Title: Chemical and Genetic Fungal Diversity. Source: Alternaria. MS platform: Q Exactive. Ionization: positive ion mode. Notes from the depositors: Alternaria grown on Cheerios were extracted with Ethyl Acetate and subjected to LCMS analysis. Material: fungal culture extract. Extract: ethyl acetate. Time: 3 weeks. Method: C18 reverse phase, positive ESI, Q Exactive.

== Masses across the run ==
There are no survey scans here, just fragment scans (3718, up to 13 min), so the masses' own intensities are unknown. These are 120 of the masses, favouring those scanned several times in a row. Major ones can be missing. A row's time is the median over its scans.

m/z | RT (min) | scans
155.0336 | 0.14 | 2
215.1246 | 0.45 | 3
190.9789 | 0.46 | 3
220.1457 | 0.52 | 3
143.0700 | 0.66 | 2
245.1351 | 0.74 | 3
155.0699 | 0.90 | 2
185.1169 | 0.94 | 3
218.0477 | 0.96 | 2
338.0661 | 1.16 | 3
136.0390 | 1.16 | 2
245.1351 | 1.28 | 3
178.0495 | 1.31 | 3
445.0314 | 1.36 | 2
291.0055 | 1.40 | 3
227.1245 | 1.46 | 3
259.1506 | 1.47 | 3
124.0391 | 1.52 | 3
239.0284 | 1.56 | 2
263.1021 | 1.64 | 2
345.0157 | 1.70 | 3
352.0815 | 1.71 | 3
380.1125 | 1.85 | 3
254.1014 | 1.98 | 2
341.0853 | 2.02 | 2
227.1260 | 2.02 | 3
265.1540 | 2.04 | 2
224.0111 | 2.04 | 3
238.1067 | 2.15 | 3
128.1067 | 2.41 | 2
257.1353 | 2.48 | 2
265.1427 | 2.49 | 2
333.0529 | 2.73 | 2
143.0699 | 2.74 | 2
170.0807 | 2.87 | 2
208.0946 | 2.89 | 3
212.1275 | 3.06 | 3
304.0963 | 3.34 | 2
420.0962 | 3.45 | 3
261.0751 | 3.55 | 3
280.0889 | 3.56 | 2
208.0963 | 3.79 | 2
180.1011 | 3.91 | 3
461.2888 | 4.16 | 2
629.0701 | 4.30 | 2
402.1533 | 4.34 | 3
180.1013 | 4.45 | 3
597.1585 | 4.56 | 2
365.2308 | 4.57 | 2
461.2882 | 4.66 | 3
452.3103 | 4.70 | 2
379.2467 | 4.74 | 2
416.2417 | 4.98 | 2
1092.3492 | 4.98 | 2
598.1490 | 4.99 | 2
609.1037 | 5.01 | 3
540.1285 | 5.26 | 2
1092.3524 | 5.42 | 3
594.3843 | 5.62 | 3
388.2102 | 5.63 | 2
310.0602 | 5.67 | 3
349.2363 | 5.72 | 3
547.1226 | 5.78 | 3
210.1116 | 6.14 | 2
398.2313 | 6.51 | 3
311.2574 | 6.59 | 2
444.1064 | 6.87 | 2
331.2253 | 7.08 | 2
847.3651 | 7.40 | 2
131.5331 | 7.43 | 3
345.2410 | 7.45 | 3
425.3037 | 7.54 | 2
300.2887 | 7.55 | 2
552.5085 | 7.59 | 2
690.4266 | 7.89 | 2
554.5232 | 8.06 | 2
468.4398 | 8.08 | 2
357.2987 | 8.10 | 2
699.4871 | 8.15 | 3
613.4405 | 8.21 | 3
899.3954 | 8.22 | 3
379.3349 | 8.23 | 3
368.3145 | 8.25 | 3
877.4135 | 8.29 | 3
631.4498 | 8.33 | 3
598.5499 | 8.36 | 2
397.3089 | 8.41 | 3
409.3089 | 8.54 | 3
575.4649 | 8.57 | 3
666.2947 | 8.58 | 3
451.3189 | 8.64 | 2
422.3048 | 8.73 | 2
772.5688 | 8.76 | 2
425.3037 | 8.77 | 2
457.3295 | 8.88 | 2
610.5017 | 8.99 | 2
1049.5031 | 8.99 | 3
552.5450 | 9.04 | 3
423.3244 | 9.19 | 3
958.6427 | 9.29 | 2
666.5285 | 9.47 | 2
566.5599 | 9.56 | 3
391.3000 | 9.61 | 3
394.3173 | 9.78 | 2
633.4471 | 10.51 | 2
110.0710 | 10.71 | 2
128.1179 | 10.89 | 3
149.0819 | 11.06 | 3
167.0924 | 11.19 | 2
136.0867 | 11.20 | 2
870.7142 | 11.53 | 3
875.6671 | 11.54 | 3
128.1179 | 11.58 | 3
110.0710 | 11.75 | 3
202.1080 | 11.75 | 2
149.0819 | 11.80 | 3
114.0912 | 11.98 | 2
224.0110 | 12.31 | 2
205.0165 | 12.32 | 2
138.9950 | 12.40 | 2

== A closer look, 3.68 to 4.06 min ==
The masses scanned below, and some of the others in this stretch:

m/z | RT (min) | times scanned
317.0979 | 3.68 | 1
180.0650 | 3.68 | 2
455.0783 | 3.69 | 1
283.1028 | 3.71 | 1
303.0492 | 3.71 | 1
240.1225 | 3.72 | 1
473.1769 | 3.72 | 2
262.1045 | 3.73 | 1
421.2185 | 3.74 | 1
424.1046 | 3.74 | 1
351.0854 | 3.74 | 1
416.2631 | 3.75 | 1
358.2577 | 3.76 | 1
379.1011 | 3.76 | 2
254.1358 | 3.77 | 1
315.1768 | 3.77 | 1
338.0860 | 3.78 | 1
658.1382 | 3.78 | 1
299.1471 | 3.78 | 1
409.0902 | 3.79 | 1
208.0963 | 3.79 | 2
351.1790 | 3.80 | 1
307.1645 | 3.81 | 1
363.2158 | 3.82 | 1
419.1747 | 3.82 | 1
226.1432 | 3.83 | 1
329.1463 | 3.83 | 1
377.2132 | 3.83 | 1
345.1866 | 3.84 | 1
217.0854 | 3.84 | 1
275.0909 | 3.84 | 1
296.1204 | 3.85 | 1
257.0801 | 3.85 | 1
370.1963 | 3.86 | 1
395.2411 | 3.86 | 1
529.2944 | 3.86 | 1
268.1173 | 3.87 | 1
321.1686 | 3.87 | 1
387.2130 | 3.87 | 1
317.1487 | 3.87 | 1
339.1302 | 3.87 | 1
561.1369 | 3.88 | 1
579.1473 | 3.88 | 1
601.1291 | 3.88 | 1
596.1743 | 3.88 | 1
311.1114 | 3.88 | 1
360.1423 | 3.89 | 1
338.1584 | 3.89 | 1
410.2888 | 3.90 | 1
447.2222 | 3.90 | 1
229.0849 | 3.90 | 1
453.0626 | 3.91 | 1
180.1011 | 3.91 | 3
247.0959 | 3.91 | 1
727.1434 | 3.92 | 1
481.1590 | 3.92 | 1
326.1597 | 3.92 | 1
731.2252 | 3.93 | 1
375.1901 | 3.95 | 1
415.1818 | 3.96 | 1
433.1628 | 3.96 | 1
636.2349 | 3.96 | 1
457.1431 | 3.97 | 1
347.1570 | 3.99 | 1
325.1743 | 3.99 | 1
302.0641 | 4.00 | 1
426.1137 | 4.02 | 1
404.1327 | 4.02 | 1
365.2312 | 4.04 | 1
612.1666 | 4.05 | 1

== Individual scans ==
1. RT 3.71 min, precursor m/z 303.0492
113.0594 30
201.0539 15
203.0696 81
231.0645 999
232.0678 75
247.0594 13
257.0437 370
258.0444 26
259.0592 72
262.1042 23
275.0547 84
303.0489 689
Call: The ion is C15H11O7+.
Annotated peaks:
- 303.0489 C15H11O7+ precursor
- 275.0547 C14H11O6+
- 259.0592 C14H11O5+
- 257.0437 C14H9O5+
- 231.0645 C13H11O4+
- 203.0696 C12H11O3+

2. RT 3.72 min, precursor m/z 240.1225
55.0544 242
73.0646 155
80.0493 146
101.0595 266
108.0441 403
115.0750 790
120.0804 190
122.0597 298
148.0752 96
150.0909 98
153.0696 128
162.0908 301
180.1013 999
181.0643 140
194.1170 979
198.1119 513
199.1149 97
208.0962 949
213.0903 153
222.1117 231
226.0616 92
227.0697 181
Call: Likely formula C12H17NO4 ([M+H]+, ion C12H18NO4+).
Annotated peaks:
- 222.1117 C12H16NO3+
- 208.0962 C11H14NO3+
- 198.1119 C10H16NO3+
- 194.1170 C11H16NO2+
- 180.1013 C10H14NO2+
- 162.0908 C10H12NO+
- 150.0909 C9H12NO+
- 148.0752 C9H10NO+
- 122.0597 C7H8NO+
- 120.0804 C8H10N+
- 115.0750 C6H11O2+
- 108.0441 C6H6NO+
- 101.0595 C5H9O2+
- 80.0493 C5H6N+
- 73.0646 C4H9O+
- 55.0544 C4H7+

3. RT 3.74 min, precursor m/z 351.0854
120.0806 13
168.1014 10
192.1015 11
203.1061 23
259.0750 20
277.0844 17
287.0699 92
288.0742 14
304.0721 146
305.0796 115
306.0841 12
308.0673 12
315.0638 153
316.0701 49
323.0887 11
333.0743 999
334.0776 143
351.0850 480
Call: Likely formula C20H14O6 ([M+H]+, ion C20H15O6+).
Structure candidates for C20H14O6 [M+H]+, most likely first:
- 4,7,8,9,10-pentahydroxy-8,9-dihydro-7H-perylen-3-one, O=C1C=Cc2c3ccc(O)c4c3c(c3ccc(O)c1c23)C(O)C(O)C4O 23%
- Stemphyltoxin II, O=C1CCC2(O)c3c(ccc(O)c31)-c1ccc(O)c3c1C2C1OC1C3=O 20%
- Alteichin, O=C1CC(O)C2c3c(ccc(O)c31)-c1ccc(O)c3c1C2(O)C=CC3=O 16%
- not listed 41%
Annotated peaks:
- 351.0850 C20H15O6+ precursor
- 333.0743 C20H13O5+
- 315.0638 C20H11O4+
- 305.0796 C19H13O4+
- 304.0721 C19H12O4+•
- 287.0699 C19H11O3+

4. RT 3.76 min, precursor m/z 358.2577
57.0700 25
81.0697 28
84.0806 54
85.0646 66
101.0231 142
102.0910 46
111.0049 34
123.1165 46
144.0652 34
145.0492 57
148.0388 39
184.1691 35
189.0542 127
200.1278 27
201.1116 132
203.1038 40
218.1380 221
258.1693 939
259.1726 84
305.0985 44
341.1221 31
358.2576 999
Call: Likely formula C19H35NO5 ([M+H]+, ion C19H36NO5+).
Structure candidates for C19H35NO5 [M+H]+, most likely first:
- CCCCOC(=O)CCC(=O)OCCN1C(C)(C)CC(O)CC1(C)C (in silico) 20%
- CC(C)COC(=O)CCC(=O)OCCN1C(C)(C)CC(O)CC1(C)C (in silico) 3%
- not listed 77%
Annotated peaks:
- 358.2576 C19H36NO5+ precursor
- 258.1693 C13H24NO4+
- 218.1380 C10H20NO4+
- 201.1116 C10H17O4+
- 148.0388 C8H6NO2+
- 145.0492 C6H9O4+
- 123.1165 C9H15+
- 102.0910 C5H12NO+
- 101.0231 C4H5O3+
- 85.0646 C5H9O+
- 84.0806 C5H10N+

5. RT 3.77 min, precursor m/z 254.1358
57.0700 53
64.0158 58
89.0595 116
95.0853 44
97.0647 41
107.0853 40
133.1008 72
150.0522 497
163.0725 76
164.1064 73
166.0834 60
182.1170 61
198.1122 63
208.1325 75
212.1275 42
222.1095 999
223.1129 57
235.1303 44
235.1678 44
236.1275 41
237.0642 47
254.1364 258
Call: The ion is C11H21NNaO4+. This ion alone may not settle the call.
Annotated peaks:
- 254.1364 C11H21NNaO4+ precursor
- 222.1095 C10H17NNaO3+
- 212.1275 C11H18NO3+
- 198.1122 C10H16NO3+
- 182.1170 C10H16NO2+
- 166.0834 C7H13NNaO2+
- 164.1064 C10H14NO+
- 163.0725 C8H12NaO2+
- 150.0522 C6H9NNaO2+
- 133.1008 C10H13+
- 97.0647 C6H9O+
- 95.0853 C7H11+
- 89.0595 C4H9O2+
- 64.0158 C2H3NNa+
- 57.0700 C4H9+

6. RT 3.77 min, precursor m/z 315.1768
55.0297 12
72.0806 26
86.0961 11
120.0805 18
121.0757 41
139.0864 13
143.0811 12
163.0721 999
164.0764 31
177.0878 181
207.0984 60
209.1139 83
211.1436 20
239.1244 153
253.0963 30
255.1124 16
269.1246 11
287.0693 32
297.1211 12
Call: The ion is C12H23N6O4+. This ion alone may not settle the call.
Annotated peaks:
- 239.1244 C9H15N6O2+
- 209.1139 C8H13N6O+
- 163.0721 C6H7N6+
- 121.0757 C7H9N2+

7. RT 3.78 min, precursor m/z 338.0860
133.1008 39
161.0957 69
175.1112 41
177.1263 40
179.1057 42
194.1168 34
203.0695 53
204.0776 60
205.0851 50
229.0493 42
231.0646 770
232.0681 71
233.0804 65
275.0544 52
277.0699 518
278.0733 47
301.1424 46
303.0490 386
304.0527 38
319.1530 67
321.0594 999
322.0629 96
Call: [M+NH4]+ of C15H12O8; a weak lead is alternarian acid, COc1cc(O)c(C(=O)O)c(-c2c(C)cc(C(=O)O)oc2=O)c1 or something close to it.
Structure candidates for C15H12O8 [M+NH4]+, most likely first:
- alternarian acid, COc1cc(O)c(C(=O)O)c(-c2c(C)cc(C(=O)O)oc2=O)c1 20%
- COc1cc(O)cc(-c2c(C)cc(C(=O)O)oc2=O)c1C(=O)O 6%
- COc1cc(O)c(C(=O)O)c(-c2c(C)cc(=O)oc2C(=O)O)c1 4%
- not listed 70%
Annotated peaks:
- 321.0594 C15H13O8+
- 303.0490 C15H11O7+
- 277.0699 C14H13O6+
- 275.0544 C14H11O6+
- 233.0804 C13H13O4+
- 231.0646 C13H11O4+
- 229.0493 C13H9O4+
- 205.0851 C12H13O3+
- 203.0695 C12H11O3+
- 175.1112 C12H15O+
- 161.0957 C11H13O+

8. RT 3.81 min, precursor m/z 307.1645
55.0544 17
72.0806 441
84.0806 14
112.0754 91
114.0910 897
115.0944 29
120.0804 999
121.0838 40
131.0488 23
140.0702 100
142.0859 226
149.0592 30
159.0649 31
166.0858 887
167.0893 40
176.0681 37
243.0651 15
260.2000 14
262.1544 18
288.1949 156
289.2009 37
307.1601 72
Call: [M+H]+ of C16H22N2O4; a weak lead is Acetyl-valyl-phenylalanine, CC(=O)NC(C(=O)NC(Cc1ccccc1)C(=O)O)C(C)C or something close to it. Likely class: Carboxylic acids and derivatives.
Annotated peaks:
- 166.0858 C9H12NO2+
- 142.0859 C7H12NO2+
- 140.0702 C7H10NO2+
- 120.0804 C8H10N+
- 114.0910 C6H12NO+
- 112.0754 C6H10NO+
- 72.0806 C4H10N+

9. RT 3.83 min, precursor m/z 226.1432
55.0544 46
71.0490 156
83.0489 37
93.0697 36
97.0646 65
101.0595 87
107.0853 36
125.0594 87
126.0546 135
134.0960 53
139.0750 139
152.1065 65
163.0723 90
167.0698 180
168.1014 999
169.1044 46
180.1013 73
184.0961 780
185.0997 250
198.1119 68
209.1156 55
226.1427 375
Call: The ion is C12H20NO3+.
Annotated peaks:
- 226.1427 C12H20NO3+ precursor
- 198.1119 C10H16NO3+
- 184.0961 C9H14NO3+
- 180.1013 C10H14NO2+
- 168.1014 C9H14NO2+
- 167.0698 C9H11O3+
- 152.1065 C9H14NO+
- 139.0750 C8H11O2+
- 134.0960 C9H12N+
- 126.0546 C6H8NO2+
- 125.0594 C7H9O2+
- 101.0595 C5H9O2+
- 97.0646 C6H9O+
- 71.0490 C4H7O+
- 55.0544 C4H7+

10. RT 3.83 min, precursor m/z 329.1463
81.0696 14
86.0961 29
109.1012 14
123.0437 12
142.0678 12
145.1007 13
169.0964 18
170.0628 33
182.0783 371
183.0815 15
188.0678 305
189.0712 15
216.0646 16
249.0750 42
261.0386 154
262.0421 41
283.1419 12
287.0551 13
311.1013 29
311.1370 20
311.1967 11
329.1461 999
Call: Elutes with scan 8, and together they fit one molecule, C16H22N2O4, as [M+H]+ there and [M+Na]+ here. So this ion is probably C16H22N2NaO4+.
Annotated peaks:
- 329.1461 C16H22N2NaO4+ precursor
- 216.0646 C12H10NO3+
- 188.0678 C9H11NNaO2+
- 182.0783 C7H13NNaO3+
- 169.0964 C8H13N2O2+
- 86.0961 C5H12N+

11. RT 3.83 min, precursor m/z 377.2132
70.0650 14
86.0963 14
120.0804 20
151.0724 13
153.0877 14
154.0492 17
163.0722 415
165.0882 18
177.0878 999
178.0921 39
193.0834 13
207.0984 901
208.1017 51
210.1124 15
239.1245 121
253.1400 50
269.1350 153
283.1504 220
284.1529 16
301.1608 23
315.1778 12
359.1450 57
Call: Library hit: COCN(CO)c1nc(N(COC)COC)nc(N(COC)COC)n1; C14H28N6O6; [M+H]+.
Annotated peaks:
- 301.1608 C11H21N6O4+
- 283.1504 C11H19N6O3+
- 207.0984 C8H11N6O+
- 177.0878 C7H9N6+
- 163.0722 C6H7N6+

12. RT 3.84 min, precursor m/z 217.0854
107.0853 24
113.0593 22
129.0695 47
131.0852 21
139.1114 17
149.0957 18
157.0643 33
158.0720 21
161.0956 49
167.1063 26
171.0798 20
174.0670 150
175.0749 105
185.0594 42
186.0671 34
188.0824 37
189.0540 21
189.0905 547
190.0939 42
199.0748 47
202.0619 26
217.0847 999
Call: The ion is C13H13O3+.
Annotated peaks:
- 217.0847 C13H13O3+ precursor
- 199.0748 C13H11O2+
- 189.0905 C12H13O2+
- 185.0594 C12H9O2+
- 175.0749 C11H11O2+
- 174.0670 C11H10O2+•
- 161.0956 C11H13O+
- 157.0643 C11H9O+
- 129.0695 C10H9+
- 113.0593 C6H9O2+

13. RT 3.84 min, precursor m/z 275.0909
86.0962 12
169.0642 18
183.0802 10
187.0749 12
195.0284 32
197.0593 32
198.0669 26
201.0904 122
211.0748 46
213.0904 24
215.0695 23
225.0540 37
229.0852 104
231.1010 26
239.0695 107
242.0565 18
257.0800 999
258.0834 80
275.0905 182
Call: The ion is C15H15O5+. Likely class: Benzopyrans.
Annotated peaks:
- 275.0905 C15H15O5+ precursor
- 257.0800 C15H13O4+
- 239.0695 C15H11O3+
- 229.0852 C14H13O3+
- 211.0748 C14H11O2+
- 201.0904 C13H13O2+

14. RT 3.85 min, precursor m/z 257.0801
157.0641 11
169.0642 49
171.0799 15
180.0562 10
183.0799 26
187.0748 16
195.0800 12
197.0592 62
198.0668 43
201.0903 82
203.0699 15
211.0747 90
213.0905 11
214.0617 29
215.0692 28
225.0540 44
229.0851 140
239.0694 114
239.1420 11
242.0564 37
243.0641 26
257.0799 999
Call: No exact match. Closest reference: (R)Semivioxanthin, COc1cc(O)c2c(O)c3c(cc2c1)CC(C)OC3=O ([M+H]+ 275.0914), shifted by -18.0106 (-H2O). Ion formula C15H13O4+. The link is tentative.
Annotated peaks:
- 257.0799 C15H13O4+ precursor
- 242.0564 C14H10O4+•
- 239.0694 C15H11O3+
- 229.0851 C14H13O3+
- 225.0540 C14H9O3+
- 214.0617 C13H10O3+•
- 211.0747 C14H11O2+
- 201.0903 C13H13O2+
- 198.0668 C13H10O2+•
- 197.0592 C13H9O2+
- 187.0748 C12H11O2+
- 183.0799 C13H11O+

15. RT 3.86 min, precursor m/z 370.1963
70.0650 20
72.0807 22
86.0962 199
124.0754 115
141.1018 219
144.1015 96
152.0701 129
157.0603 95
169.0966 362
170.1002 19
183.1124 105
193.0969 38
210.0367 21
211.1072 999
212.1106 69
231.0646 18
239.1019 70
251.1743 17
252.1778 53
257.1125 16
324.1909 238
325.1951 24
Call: Likely formula C17H27N3O6 ([M+H]+, ion C17H28N3O6+). Likely class: Carboxylic acids and derivatives.
Annotated peaks:
- 324.1909 C16H26N3O4+
- 239.1019 C11H15N2O4+
- 211.1072 C10H15N2O3+
- 183.1124 C9H15N2O2+
- 169.0966 C8H13N2O2+
- 157.0603 C6H9N2O3+
- 152.0701 C8H10NO2+
- 144.1015 C7H14NO2+
- 141.1018 C7H13N2O+
- 124.0754 C7H10NO+
- 86.0962 C5H12N+

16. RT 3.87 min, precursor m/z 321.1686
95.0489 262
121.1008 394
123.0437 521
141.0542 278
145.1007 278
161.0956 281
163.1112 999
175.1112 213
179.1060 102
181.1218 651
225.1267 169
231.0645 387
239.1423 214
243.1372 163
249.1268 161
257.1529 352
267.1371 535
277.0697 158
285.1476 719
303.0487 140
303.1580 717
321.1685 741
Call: Likely formula C18H24O5 ([M+H]+, ion C18H25O5+).
Structure candidates for C18H24O5 [M+H]+, most likely first:
- CC12CCC3C(CCC4(O)C(O)C(=O)C=CC34O)C1CCC2=O 4%
- Tricycloalternarene L, CC(CCC(=O)O)C1=CCC2(C)OC3=C(CC12)C(=O)CCC3O 3%
- Tricycloalternarene a, CC(CCC(=O)O)C1=CCC2(C)OC3=C(CC12)C(=O)C(O)CC3 3%
- not listed 90%
Annotated peaks:
- 321.1685 C18H25O5+ precursor
- 303.1580 C18H23O4+
- 285.1476 C18H21O3+
- 267.1371 C18H19O2+
- 257.1529 C17H21O2+
- 249.1268 C18H17O+
- 243.1372 C16H19O2+
- 239.1423 C17H19O+
- 225.1267 C16H17O+
- 181.1218 C11H17O2+
- 179.1060 C11H15O2+
- 175.1112 C12H15O+
- 163.1112 C11H15O+
- 161.0956 C11H13O+
- 145.1007 C11H13+
- 141.0542 C7H9O3+
- 123.0437 C7H7O2+
- 121.1008 C9H13+
- 95.0489 C6H7O+

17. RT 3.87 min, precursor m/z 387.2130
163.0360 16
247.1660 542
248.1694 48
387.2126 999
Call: Likely formula C21H32O5 ([M+Na]+, ion C21H32NaO5+).
Structure candidates for C21H32O5 [M+Na]+, most likely first:
- Talarolutin B, CC1CC(=O)C2=C(O1)OC1(C)CCC3C(C)(C)C(O)CC(O)C3(C)C1C2 22%
- Tricycloalternarene 6a, CC(CCC(O)C(C)(C)O)C1=CCC2(C)OC3=C(CC12)C(=O)CCC3O 11%
- Tricycloalternarene E, CC(CO)CCCC(C)C1=CCC2(C)OC3=C(CC12O)C(=O)C(O)CC3 11%
- Tricycloalternarene 6b, CC(CCC(O)C(C)(C)O)C1=CCC2(C)OC3=C(CC12)C(=O)C(O)CC3 8%
- not listed 48%
Annotated peaks:
- 387.2126 C21H32NaO5+ precursor
- 247.1660 C14H24NaO2+

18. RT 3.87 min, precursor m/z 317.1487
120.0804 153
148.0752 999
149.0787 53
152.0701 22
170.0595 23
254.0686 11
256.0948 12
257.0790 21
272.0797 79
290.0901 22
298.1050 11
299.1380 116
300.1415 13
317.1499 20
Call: Best ion formula, uncertain: C17H21N2O4+.
Annotated peaks:
- 317.1499 C17H21N2O4+ precursor
- 299.1380 C17H19N2O3+
- 148.0752 C9H10NO+
- 120.0804 C8H10N+

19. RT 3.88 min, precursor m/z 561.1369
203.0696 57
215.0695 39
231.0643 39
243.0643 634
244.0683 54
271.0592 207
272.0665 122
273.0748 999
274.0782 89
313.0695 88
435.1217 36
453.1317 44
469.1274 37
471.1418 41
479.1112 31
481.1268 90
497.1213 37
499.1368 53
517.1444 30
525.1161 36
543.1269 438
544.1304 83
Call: The ion is C30H25O11+.
Annotated peaks:
- 543.1269 C30H23O10+
- 499.1368 C29H23O8+
- 481.1268 C29H21O7+
- 471.1418 C28H23O7+
- 453.1317 C28H21O6+
- 313.0695 C17H13O6+
- 273.0748 C15H13O5+
- 272.0665 C15H12O5+•
- 271.0592 C15H11O5+
- 243.0643 C14H11O4+
- 203.0696 C12H11O3+

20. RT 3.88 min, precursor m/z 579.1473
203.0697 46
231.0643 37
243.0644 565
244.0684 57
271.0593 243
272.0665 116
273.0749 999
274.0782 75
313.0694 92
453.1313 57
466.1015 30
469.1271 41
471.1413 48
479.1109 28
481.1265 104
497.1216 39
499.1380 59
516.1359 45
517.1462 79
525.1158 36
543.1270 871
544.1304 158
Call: Likely formula C30H26O12 ([M+H]+, ion C30H27O12+).
Structure candidates for C30H26O12 [M+H]+, most likely first:
- COc1cc(O)c(C(=O)O)c(-c2c(C)cc(O)c(O)c2-c2c(O)c(O)cc(C)c2-c2cc(OC)cc(O)c2C(=O)O)c1 13%
- not listed 87%
Annotated peaks:
- 543.1270 C30H23O10+
- 517.1462 C29H25O9+
- 499.1380 C29H23O8+
- 481.1265 C29H21O7+
- 471.1413 C28H23O7+
- 469.1271 C28H21O7+
- 453.1313 C28H21O6+
- 313.0694 C17H13O6+
- 273.0749 C15H13O5+
- 272.0665 C15H12O5+•
- 271.0593 C15H11O5+
- 243.0644 C14H11O4+
- 203.0697 C12H11O3+

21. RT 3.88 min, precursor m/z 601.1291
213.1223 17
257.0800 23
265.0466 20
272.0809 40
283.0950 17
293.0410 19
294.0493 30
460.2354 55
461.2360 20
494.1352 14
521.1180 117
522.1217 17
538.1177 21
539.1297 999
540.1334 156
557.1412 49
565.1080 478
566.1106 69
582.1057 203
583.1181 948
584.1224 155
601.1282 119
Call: Appears at about the same time as scan 20, and together they fit one molecule, C30H26O12, as [M+H]+ there and [M+Na]+ here. So this ion is probably C30H26NaO12+.
Structure candidates for C30H26O12 [M+Na]+, most likely first:
- COc1cc(O)c(C(=O)O)c(-c2c(C)cc(O)c(O)c2-c2c(O)c(O)cc(C)c2-c2cc(OC)cc(O)c2C(=O)O)c1 35%
- not listed 65%
Annotated peaks:
- 601.1282 C30H26NaO12+ precursor
- 583.1181 C30H24NaO11+
- 557.1412 C29H26NaO10+
- 539.1297 C29H24NaO9+
- 521.1180 C29H22NaO8+

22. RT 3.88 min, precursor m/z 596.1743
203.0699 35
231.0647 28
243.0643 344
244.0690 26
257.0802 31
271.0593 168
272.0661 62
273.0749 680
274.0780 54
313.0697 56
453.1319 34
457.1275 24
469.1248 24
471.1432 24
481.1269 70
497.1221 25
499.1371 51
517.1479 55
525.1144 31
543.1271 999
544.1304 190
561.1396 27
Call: Comes out with scan 20, and together they fit one molecule, C30H26O12, as [M+H]+ there and [M+NH4]+ here. That would make the ion C30H30NO12+.
Annotated peaks:
- 543.1271 C30H23O10+
- 517.1479 C29H25O9+
- 499.1371 C29H23O8+
- 481.1269 C29H21O7+
- 313.0697 C17H13O6+
- 273.0749 C15H13O5+
- 271.0593 C15H11O5+
- 243.0643 C14H11O4+

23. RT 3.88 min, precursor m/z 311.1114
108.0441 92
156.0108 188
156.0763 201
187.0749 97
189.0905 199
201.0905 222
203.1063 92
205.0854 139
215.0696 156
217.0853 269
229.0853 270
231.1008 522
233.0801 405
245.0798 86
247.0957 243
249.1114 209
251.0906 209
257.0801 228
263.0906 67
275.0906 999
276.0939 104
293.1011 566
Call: Likely formula C15H18O7 ([M+H]+, ion C15H19O7+).
Annotated peaks:
- 293.1011 C15H17O6+
- 275.0906 C15H15O5+
- 263.0906 C14H15O5+
- 257.0801 C15H13O4+
- 251.0906 C13H15O5+
- 249.1114 C14H17O4+
- 247.0957 C14H15O4+
- 245.0798 C14H13O4+
- 233.0801 C13H13O4+
- 231.1008 C14H15O3+
- 229.0853 C14H13O3+
- 217.0853 C13H13O3+
- 215.0696 C13H11O3+
- 205.0854 C12H13O3+
- 203.1063 C13H15O2+
- 201.0905 C13H13O2+
- 189.0905 C12H13O2+
- 187.0749 C12H11O2+

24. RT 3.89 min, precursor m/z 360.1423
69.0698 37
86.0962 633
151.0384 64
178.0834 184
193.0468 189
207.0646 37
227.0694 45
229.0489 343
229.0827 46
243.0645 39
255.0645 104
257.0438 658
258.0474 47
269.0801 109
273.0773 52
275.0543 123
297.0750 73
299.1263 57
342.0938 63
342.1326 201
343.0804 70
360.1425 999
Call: Likely formula C19H21NO6 ([M+H]+, ion C19H22NO6+).
Annotated peaks:
- 360.1425 C19H22NO6+ precursor
- 342.1326 C19H20NO5+
- 299.1263 C18H19O4+
- 297.0750 C17H13O5+
- 275.0543 C14H11O6+
- 269.0801 C16H13O4+
- 257.0438 C14H9O5+
- 255.0645 C15H11O4+
- 243.0645 C14H11O4+
- 229.0489 C13H9O4+
- 227.0694 C14H11O3+
- 207.0646 C11H11O4+
- 151.0384 C8H7O3+
- 86.0962 C5H12N+
- 69.0698 C5H9+

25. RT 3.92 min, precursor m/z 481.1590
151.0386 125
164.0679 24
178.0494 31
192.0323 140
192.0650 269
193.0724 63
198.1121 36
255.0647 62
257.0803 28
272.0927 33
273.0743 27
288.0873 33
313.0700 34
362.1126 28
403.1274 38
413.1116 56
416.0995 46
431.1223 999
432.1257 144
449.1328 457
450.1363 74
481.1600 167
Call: Best ion formula, uncertain: C25H25N2O8+. This ion alone may not settle the call.
Annotated peaks:
- 481.1600 C25H25N2O8+ precursor
- 449.1328 C24H21N2O7+
- 431.1223 C24H19N2O6+
- 413.1116 C24H17N2O5+
- 255.0647 C15H11O4+
- 192.0650 C10H10NO3+
- 151.0386 C8H7O3+

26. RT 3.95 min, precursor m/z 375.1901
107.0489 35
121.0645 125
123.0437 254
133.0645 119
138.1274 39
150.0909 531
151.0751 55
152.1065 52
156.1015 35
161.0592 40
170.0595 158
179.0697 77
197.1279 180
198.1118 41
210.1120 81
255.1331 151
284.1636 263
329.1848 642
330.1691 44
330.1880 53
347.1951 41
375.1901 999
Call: Likely formula C20H26N2O5 ([M+H]+, ion C20H27N2O5+).
Annotated peaks:
- 375.1901 C20H27N2O5+ precursor
- 347.1951 C19H27N2O4+
- 330.1691 C19H24NO4+
- 329.1848 C19H25N2O3+
- 284.1636 C18H22NO2+
- 255.1331 C12H19N2O4+
- 210.1120 C11H16NO3+
- 198.1118 C10H16NO3+
- 197.1279 C10H17N2O2+
- 179.0697 C10H11O3+
- 170.0595 C11H8NO+
- 161.0592 C10H9O2+
- 156.1015 C8H14NO2+
- 152.1065 C9H14NO+
- 151.0751 C9H11O2+
- 150.0909 C9H12NO+
- 138.1274 C9H16N+
- 133.0645 C9H9O+
- 123.0437 C7H7O2+
- 121.0645 C8H9O+
- 107.0489 C7H7O+

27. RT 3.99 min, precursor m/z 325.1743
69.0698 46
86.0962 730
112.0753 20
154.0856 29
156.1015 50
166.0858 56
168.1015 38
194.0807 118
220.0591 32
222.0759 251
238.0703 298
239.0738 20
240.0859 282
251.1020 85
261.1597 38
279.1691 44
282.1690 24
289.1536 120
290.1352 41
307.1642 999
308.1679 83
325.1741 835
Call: Likely formula C16H24N2O5 ([M+H]+, ion C16H25N2O5+).
Annotated peaks:
- 325.1741 C16H25N2O5+ precursor
- 307.1642 C16H23N2O4+
- 289.1536 C16H21N2O3+
- 279.1691 C15H23N2O3+
- 251.1020 C12H15N2O4+
- 240.0859 C11H14NO5+
- 238.0703 C11H12NO5+
- 222.0759 C11H12NO4+
- 194.0807 C10H12NO3+
- 166.0858 C9H12NO2+
- 156.1015 C8H14NO2+
- 86.0962 C5H12N+
- 69.0698 C5H9+

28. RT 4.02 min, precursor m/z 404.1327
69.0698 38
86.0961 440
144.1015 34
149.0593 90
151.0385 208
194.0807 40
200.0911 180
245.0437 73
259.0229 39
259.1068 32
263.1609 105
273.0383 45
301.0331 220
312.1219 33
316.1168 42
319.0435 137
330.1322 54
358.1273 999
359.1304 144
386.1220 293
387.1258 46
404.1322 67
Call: Likely formula C20H21NO8 ([M+H]+, ion C20H22NO8+).
Annotated peaks:
- 404.1322 C20H22NO8+ precursor
- 386.1220 C20H20NO7+
- 358.1273 C19H20NO6+
- 330.1322 C18H20NO5+
- 319.0435 C15H11O8+
- 316.1168 C17H18NO5+
- 301.0331 C15H9O7+
- 273.0383 C14H9O6+
- 245.0437 C13H9O5+
- 200.0911 C9H14NO4+
- 151.0385 C8H7O3+
- 149.0593 C9H9O2+
- 86.0961 C5H12N+

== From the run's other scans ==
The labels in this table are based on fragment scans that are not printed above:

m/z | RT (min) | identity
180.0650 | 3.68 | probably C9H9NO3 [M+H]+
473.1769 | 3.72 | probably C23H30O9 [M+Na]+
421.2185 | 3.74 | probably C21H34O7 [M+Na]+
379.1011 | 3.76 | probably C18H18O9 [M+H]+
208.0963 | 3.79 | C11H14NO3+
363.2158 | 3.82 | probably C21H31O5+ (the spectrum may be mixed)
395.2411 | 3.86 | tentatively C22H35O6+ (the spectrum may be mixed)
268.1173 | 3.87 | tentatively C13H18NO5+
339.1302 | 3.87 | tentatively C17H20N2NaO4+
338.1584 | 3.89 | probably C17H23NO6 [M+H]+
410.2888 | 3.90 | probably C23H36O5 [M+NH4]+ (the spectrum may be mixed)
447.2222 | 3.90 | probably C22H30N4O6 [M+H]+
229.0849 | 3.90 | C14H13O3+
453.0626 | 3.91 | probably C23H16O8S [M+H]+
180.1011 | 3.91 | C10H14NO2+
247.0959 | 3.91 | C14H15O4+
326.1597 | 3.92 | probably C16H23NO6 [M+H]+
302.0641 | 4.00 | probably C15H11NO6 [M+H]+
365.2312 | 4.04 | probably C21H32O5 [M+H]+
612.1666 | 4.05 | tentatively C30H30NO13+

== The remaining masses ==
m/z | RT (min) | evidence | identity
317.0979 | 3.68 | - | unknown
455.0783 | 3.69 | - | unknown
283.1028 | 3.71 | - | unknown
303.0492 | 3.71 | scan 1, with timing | probably [M+H-H2O]+ of the molecule that gives 338.0860 (tentatively alternarian acid or an isomer)
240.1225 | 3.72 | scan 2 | probably C12H17NO4 [M+H]+
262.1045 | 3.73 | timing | probably [M+Na]+ of the molecule that gives 240.1225 (C12H17NO4)
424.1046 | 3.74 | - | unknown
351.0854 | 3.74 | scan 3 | probably C20H14O6 [M+H]+
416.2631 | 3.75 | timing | probably [M+NH4]+ of the molecule that gives 421.2185 (C21H34O7)
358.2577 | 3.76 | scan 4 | probably C19H35NO5 [M+H]+
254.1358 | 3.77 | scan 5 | probably C11H21NNaO4+
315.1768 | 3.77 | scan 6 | probably C12H23N6O4+
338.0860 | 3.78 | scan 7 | tentatively alternarian acid or an isomer, C15H12O8 [M+NH4]+
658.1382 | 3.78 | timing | probably [2M+NH4]+ of the molecule that gives 338.0860 (tentatively alternarian acid or an isomer)
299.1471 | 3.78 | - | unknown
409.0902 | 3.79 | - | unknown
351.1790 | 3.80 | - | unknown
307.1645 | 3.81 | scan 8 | tentatively Acetyl-valyl-phenylalanine or an isomer, C16H22N2O4 [M+H]+
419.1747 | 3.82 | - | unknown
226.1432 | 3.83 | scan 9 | C12H20NO3+
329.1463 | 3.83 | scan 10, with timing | probably [M+Na]+ of the molecule that gives 307.1645 (tentatively Acetyl-valyl-phenylalanine or an isomer)
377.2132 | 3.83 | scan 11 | putatively COCN(CO)c1nc(N(COC)COC)nc(N(COC)COC)n1, C14H28N6O6 [M+H]+, usually a lab contaminant
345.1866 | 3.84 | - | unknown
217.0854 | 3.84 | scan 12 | C13H13O3+
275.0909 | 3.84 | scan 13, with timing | probably [M+H-2H2O]+ of the molecule that gives 311.1114 (C15H18O7)
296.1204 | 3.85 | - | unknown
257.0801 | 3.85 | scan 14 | C15H13O4+
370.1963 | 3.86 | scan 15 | probably C17H27N3O6 [M+H]+
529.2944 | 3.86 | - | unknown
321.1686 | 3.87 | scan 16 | probably C18H24O5 [M+H]+
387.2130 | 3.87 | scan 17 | probably C21H32O5 [M+Na]+
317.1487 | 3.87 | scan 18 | tentatively C17H21N2O4+
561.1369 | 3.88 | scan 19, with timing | probably [M+H-H2O]+ of the molecule that gives 579.1473 (C30H26O12)
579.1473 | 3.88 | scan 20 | probably C30H26O12 [M+H]+
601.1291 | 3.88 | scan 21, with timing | probably [M+Na]+ of the molecule that gives 579.1473 (C30H26O12)
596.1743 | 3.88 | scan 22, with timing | probably [M+NH4]+ of the molecule that gives 579.1473 (C30H26O12)
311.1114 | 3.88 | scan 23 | probably C15H18O7 [M+H]+
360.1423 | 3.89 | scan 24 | probably C19H21NO6 [M+H]+
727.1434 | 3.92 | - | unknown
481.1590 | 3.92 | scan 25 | tentatively C25H25N2O8+
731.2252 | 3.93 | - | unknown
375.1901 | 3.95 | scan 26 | probably C20H26N2O5 [M+H]+
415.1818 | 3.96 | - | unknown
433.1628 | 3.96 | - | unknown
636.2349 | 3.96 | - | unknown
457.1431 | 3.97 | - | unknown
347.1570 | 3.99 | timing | probably [M+Na]+ of the molecule that gives 325.1743 (C16H24N2O5)
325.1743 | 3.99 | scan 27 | probably C16H24N2O5 [M+H]+
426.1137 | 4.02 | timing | probably [M+Na]+ of the molecule that gives 404.1327 (C20H21NO8)
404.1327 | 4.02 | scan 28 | probably C20H21NO8 [M+H]+

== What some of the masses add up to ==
- At 3.72 min, 2 masses probably come from one molecule, C12H17NO4: 240.1225 [M+H]+ and 262.1045 [M+Na]+.
- At 3.74 min, 2 masses probably come from one molecule, C21H34O7: 421.2185 [M+Na]+ and 416.2631 [M+NH4]+.
- At 3.78 min, 3 masses probably come from one molecule, tentatively alternarian acid or an isomer (C15H12O8): 338.0860 [M+NH4]+, 303.0492 [M+H-H2O]+ and 658.1382 [2M+NH4]+.
- At 3.81 min, 2 masses probably come from one molecule, tentatively Acetyl-valyl-phenylalanine or an isomer (C16H22N2O4): 307.1645 [M+H]+ and 329.1463 [M+Na]+.
- At 3.88 min, 4 masses probably come from one molecule, C30H26O12: 579.1473 [M+H]+, 601.1291 [M+Na]+, 596.1743 [M+NH4]+ and 561.1369 [M+H-H2O]+.
- At 3.88 min, 2 masses probably come from one molecule, C15H18O7: 311.1114 [M+H]+ and 275.0909 [M+H-2H2O]+.
- At 3.99 min, 2 masses probably come from one molecule, C16H24N2O5: 325.1743 [M+H]+ and 347.1570 [M+Na]+.
- At 4.02 min, 2 masses probably come from one molecule, C20H21NO8: 404.1327 [M+H]+ and 426.1137 [M+Na]+.